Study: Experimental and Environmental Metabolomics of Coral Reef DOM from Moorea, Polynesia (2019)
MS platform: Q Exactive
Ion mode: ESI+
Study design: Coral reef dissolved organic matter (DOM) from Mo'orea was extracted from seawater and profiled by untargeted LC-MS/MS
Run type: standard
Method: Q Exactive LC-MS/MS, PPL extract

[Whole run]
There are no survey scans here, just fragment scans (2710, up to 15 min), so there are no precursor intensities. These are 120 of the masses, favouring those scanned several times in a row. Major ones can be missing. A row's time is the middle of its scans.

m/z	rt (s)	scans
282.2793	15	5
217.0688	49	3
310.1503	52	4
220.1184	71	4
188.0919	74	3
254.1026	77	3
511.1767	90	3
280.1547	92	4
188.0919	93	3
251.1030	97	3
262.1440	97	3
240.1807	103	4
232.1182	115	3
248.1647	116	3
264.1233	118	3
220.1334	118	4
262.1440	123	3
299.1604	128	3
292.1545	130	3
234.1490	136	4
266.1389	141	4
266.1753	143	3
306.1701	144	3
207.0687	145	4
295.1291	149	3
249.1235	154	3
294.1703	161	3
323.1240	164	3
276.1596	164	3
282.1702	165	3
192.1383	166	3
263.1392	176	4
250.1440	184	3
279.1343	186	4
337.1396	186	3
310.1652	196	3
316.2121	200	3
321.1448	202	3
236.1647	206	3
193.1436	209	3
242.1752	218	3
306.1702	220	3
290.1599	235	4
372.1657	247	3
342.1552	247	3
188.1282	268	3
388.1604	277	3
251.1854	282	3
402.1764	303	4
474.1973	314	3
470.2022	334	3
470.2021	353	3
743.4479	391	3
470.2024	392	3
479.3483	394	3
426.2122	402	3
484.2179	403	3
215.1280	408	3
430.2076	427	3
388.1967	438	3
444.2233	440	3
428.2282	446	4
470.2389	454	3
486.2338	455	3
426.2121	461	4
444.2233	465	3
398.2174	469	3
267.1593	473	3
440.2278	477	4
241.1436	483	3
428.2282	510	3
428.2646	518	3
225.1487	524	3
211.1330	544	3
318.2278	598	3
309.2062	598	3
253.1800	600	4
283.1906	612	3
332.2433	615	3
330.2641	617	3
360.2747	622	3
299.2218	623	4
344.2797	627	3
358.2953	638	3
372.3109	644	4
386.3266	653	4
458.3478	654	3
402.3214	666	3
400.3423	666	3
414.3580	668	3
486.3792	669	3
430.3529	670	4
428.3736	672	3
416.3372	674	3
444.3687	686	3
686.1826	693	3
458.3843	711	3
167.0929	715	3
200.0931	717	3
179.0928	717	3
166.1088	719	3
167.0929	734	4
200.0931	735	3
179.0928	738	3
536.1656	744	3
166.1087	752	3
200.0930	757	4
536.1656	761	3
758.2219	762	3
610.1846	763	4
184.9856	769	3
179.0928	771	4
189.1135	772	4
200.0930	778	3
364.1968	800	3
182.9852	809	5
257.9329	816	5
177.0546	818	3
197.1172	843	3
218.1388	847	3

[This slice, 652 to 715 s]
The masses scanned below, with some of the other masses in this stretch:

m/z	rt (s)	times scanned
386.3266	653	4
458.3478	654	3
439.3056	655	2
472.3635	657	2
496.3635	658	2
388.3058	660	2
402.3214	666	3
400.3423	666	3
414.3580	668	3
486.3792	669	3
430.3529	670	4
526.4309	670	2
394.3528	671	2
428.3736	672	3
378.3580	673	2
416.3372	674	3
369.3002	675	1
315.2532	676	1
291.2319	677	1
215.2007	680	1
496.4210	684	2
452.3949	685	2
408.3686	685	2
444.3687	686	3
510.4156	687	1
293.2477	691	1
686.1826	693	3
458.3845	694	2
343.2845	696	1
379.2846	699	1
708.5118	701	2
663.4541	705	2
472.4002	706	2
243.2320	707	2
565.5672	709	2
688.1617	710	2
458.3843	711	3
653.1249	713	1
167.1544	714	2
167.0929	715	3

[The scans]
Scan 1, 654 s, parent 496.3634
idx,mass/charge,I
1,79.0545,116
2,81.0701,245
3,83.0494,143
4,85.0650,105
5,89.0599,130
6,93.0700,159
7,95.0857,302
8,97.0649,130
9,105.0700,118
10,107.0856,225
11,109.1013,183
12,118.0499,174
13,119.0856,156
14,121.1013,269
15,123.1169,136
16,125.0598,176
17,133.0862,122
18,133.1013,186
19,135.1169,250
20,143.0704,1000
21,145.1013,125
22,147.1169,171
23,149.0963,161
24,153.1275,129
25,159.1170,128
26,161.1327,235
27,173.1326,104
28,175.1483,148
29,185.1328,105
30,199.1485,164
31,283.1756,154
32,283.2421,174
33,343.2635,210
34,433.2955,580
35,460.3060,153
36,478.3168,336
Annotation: Fragment formulas: 433.2955 C26H41O5+, 143.0704 C7H11O3+, 135.1169 C10H15+, 121.1013 C9H13+, 95.0857 C7H11+, 81.0701 C6H9+. Ion C28H50NO6+, likely [M+NH4]+ of C28H46O6; structure open. Estimated probability 0.94.

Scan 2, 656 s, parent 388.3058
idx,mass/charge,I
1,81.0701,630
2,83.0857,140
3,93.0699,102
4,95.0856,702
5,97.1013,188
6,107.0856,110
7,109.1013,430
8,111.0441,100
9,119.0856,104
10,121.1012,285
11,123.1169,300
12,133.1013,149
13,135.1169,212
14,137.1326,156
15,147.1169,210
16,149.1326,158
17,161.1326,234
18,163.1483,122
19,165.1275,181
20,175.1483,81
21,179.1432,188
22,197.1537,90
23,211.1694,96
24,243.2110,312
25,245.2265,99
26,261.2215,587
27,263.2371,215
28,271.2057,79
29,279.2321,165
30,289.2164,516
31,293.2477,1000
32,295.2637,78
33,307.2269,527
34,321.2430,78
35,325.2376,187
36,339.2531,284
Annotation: Assigned product ions: 293.2477 C19H33O2+, 261.2215 C18H29O+, 95.0856 C7H11+, 81.0701 C6H9+. Ion formula C21H42NO5+; adduct and structure open. Estimated probability 1.00.

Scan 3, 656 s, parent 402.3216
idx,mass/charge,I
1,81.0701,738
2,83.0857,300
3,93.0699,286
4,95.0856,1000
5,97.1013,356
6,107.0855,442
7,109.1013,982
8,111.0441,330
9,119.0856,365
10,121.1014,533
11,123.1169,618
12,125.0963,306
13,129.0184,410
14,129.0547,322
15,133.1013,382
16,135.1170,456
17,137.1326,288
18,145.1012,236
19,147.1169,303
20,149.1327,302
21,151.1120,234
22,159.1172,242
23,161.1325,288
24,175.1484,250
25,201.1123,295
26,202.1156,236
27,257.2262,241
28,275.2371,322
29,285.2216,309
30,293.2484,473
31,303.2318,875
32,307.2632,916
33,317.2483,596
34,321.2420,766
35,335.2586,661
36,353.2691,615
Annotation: Assigned product ions: 321.2420 C20H33O3+, 307.2632 C20H35O2+, 303.2318 C20H31O2+, 109.1013 C8H13+, 95.0856 C7H11+, 81.0701 C6H9+. Ion formula C22H44NO5+; adduct and structure open. Estimated probability 1.00.

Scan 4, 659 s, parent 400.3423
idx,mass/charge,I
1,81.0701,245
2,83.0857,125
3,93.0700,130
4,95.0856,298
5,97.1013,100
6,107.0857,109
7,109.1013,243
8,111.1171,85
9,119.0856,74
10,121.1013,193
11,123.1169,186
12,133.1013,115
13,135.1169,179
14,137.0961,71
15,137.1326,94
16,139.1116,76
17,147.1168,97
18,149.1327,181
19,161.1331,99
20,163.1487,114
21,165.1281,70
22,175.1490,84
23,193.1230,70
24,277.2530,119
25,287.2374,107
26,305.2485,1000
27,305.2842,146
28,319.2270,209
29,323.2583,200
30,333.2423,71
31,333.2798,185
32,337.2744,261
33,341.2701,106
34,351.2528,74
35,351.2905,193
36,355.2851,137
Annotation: Fragment formulas: 337.2744 C21H37O3+, 305.2485 C20H33O2+, 95.0856 C7H11+. Ion C23H46NO4+, likely [M+NH4]+ of C23H42O4; structure open. Estimated probability 0.93.

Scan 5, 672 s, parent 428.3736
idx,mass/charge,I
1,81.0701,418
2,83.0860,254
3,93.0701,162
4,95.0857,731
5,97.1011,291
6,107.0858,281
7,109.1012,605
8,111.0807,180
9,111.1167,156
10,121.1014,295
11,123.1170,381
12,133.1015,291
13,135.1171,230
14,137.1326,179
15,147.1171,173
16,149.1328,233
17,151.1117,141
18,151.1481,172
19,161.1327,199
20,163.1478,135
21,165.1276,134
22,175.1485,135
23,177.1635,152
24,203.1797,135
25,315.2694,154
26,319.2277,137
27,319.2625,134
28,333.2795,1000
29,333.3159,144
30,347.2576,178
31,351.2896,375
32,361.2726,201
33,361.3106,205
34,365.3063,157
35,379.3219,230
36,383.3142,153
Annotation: Fragments: 333.2795 C22H37O2+, 109.1012 C8H13+, 95.0857 C7H11+. Ion formula C25H50NO4+; adduct and structure open. Estimated probability 1.00.

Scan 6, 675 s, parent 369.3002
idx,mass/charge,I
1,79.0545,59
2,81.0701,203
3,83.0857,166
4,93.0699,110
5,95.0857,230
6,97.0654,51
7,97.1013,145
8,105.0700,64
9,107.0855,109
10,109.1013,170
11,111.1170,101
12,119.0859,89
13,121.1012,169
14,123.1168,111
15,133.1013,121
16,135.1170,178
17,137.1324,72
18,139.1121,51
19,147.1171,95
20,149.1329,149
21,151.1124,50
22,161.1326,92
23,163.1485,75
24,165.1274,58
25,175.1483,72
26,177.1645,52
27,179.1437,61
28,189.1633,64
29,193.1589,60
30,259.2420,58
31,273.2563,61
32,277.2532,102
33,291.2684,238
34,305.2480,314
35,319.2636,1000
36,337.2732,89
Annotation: Assigned ions: 319.2636 C21H35O2+, 305.2480 C20H33O2+, 291.2684 C20H35O+. Ion formula C22H41O4+; adduct and structure open. Estimated probability 1.00. Likely class: Fatty Acyls.

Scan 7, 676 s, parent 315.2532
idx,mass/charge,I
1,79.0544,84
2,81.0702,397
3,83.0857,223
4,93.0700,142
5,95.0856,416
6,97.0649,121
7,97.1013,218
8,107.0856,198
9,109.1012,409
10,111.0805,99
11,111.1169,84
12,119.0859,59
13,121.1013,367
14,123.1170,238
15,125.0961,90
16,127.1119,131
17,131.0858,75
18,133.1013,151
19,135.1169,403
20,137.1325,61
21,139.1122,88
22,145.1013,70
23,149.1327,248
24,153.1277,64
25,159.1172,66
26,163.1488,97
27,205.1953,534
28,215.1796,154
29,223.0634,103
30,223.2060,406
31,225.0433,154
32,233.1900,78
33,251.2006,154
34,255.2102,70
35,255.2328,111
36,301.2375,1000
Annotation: Fragments: 301.2375 C17H33O4+, 205.1953 C15H25+, 109.1012 C8H13+, 95.0856 C7H11+. Ion C18H35O4+, likely [M+H]+ of C18H34O4; structure open. Estimated probability 0.97.

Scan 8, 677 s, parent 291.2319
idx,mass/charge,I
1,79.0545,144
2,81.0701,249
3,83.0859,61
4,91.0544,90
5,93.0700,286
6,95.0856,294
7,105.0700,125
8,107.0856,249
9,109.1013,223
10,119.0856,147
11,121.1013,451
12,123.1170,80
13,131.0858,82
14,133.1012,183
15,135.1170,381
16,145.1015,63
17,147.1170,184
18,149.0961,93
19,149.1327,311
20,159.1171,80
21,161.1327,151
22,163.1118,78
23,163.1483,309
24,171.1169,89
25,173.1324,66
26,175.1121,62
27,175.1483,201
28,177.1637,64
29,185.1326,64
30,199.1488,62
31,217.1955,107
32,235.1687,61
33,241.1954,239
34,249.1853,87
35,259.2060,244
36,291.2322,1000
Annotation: Fragment formulas: 149.1327 C11H17+, 135.1170 C10H15+, 121.1013 C9H13+. Ion formula C19H31O2+; adduct and structure open. Estimated probability 1.00.

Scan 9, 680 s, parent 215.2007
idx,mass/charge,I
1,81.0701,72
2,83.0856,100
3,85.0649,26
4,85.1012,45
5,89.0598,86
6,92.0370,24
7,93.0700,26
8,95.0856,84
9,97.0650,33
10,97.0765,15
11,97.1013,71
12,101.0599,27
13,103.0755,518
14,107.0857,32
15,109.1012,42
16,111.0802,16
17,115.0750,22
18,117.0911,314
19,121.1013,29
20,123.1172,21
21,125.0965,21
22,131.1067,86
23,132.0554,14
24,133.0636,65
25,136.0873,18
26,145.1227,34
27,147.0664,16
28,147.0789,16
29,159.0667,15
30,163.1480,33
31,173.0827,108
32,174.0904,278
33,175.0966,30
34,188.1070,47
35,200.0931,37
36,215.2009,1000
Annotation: Assigned product ions: 117.0911 C6H13O2+, 103.0755 C5H11O2+, 83.0856 C6H11+. Ion C13H27O2+, likely [M+H]+ of C13H26O2; structure open. Estimated probability 0.98.

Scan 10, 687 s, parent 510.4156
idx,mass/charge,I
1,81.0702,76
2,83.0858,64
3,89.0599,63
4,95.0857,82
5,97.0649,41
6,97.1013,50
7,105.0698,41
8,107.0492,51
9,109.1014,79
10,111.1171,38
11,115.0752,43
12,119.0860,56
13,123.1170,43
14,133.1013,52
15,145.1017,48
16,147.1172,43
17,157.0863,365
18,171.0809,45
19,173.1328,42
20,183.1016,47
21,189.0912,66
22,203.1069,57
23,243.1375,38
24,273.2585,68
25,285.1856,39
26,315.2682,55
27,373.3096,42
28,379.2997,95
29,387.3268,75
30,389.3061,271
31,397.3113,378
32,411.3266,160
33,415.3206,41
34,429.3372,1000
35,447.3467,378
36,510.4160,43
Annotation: Fragment formulas: 447.3467 C28H47O4+, 429.3372 C28H45O3+, 397.3113 C27H41O2+, 157.0863 C8H13O3+. Ion C30H56NO5+, likely [M+NH4]+ of C30H52O5; structure open. Estimated probability 0.91.

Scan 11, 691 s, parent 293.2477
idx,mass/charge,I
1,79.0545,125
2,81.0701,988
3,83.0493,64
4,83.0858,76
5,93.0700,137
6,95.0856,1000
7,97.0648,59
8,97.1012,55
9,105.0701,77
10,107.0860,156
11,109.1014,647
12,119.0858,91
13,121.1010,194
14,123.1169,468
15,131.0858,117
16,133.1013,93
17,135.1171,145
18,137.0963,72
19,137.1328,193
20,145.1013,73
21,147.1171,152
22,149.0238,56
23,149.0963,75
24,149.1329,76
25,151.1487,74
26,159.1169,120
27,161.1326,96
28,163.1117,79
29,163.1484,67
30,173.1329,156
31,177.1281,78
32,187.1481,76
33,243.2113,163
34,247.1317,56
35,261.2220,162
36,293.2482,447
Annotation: Fragments: 109.1014 C8H13+, 95.0856 C7H11+, 81.0701 C6H9+. Ion formula C19H33O2+; adduct and structure open. Estimated probability 1.00. Likely class: Fatty Acyls.

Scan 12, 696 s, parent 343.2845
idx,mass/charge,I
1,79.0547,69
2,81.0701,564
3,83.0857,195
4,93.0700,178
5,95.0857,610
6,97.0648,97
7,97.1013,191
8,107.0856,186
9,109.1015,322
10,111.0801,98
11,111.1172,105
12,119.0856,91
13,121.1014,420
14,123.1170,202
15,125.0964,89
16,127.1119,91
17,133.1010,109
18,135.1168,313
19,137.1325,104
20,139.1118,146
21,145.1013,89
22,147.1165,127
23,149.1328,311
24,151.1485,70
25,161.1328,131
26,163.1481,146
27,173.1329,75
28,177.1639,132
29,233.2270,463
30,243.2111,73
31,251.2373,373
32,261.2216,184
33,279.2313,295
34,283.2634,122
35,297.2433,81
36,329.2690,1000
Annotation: Assigned product ions: 329.2690 C19H37O4+, 95.0857 C7H11+, 81.0701 C6H9+. Ion C20H39O4+, likely [M+H]+ of C20H38O4; structure open. Estimated probability 0.98.
Ranked candidates for C20H38O4 [M+H]+:
  Dimethyl octadecanedioate, COC(=O)CCCCCCCCCCCCCCCCC(=O)OC 19%
  none of these 81%

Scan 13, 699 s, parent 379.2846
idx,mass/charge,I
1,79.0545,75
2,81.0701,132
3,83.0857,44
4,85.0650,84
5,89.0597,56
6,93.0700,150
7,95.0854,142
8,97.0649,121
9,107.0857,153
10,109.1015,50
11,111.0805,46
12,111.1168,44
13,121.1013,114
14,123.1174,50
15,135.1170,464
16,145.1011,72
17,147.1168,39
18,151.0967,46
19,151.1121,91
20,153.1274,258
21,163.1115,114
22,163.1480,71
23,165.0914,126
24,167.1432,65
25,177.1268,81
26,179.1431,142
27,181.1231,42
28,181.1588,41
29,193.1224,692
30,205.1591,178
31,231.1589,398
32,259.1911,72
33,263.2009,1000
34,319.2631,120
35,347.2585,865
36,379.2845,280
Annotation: Fragments: 347.2585 C22H35O3+, 263.2009 C17H27O2+. Ion formula C23H39O4+; adduct and structure open. Estimated probability 0.97.

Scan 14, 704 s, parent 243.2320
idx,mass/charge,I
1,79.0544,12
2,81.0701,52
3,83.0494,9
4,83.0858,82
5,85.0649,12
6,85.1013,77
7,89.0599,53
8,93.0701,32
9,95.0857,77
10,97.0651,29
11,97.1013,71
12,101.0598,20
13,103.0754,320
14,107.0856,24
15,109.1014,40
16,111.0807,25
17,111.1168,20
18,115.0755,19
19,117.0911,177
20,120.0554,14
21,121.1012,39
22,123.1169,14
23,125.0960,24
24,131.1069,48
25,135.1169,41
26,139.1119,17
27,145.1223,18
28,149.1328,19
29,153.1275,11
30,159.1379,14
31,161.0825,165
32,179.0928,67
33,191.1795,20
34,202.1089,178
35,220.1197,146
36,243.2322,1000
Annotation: Fragments: 117.0911 C6H13O2+, 103.0754 C5H11O2+, 85.1013 C6H13+, 83.0858 C6H11+. Ion C15H31O2+, likely [M+H]+ of C15H30O2; structure open. Estimated probability 0.98. Likely class: Fatty Acyls.
Ranked candidates for C15H30O2 [M+H]+:
  Methyl tetradecanoate, CCCCCCCCCCCCCC(=O)OC 13%
  none of these 87%

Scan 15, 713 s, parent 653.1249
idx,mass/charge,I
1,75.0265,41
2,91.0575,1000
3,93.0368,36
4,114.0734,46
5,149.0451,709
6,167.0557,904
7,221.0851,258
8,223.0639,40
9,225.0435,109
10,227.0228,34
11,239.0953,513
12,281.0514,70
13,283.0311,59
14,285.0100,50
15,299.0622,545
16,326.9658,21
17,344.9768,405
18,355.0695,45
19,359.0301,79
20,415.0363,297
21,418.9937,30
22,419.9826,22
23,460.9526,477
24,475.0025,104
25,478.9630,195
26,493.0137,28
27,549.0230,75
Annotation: Likely siloxane background ion. Estimated probability 0.95.

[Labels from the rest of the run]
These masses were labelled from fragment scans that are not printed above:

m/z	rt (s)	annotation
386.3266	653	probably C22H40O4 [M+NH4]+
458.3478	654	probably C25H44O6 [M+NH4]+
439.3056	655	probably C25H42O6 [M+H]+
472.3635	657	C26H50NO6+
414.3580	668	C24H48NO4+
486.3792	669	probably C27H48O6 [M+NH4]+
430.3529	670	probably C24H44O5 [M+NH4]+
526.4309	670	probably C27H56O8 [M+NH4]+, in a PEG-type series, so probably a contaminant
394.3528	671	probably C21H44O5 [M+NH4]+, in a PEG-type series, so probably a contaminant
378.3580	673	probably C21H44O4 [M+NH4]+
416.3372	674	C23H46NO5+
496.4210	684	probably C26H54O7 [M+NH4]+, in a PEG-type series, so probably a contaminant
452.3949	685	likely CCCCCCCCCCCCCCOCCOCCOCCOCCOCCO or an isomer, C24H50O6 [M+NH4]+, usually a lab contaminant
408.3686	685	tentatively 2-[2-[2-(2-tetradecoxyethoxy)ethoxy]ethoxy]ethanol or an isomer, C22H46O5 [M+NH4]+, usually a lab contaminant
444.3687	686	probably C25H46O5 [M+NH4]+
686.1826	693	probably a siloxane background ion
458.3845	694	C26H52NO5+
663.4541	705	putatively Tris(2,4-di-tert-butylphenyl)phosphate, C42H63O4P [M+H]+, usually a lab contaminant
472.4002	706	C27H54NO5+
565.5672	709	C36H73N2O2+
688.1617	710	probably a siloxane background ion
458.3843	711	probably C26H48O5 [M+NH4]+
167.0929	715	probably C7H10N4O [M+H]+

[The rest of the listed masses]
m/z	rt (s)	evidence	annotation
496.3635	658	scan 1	probably C28H46O6 [M+NH4]+
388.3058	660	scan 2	C21H42NO5+
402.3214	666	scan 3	C22H44NO5+
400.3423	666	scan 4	probably C23H42O4 [M+NH4]+
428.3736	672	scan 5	C25H50NO4+
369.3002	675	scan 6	C22H41O4+
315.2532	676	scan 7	probably C18H34O4 [M+H]+
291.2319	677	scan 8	C19H31O2+
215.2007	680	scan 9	probably C13H26O2 [M+H]+
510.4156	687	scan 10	probably C30H52O5 [M+NH4]+
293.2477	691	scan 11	C19H33O2+
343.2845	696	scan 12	probably C20H38O4 [M+H]+
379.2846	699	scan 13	C23H39O4+
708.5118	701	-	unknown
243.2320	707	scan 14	probably C15H30O2 [M+H]+
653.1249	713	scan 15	probably a siloxane background ion
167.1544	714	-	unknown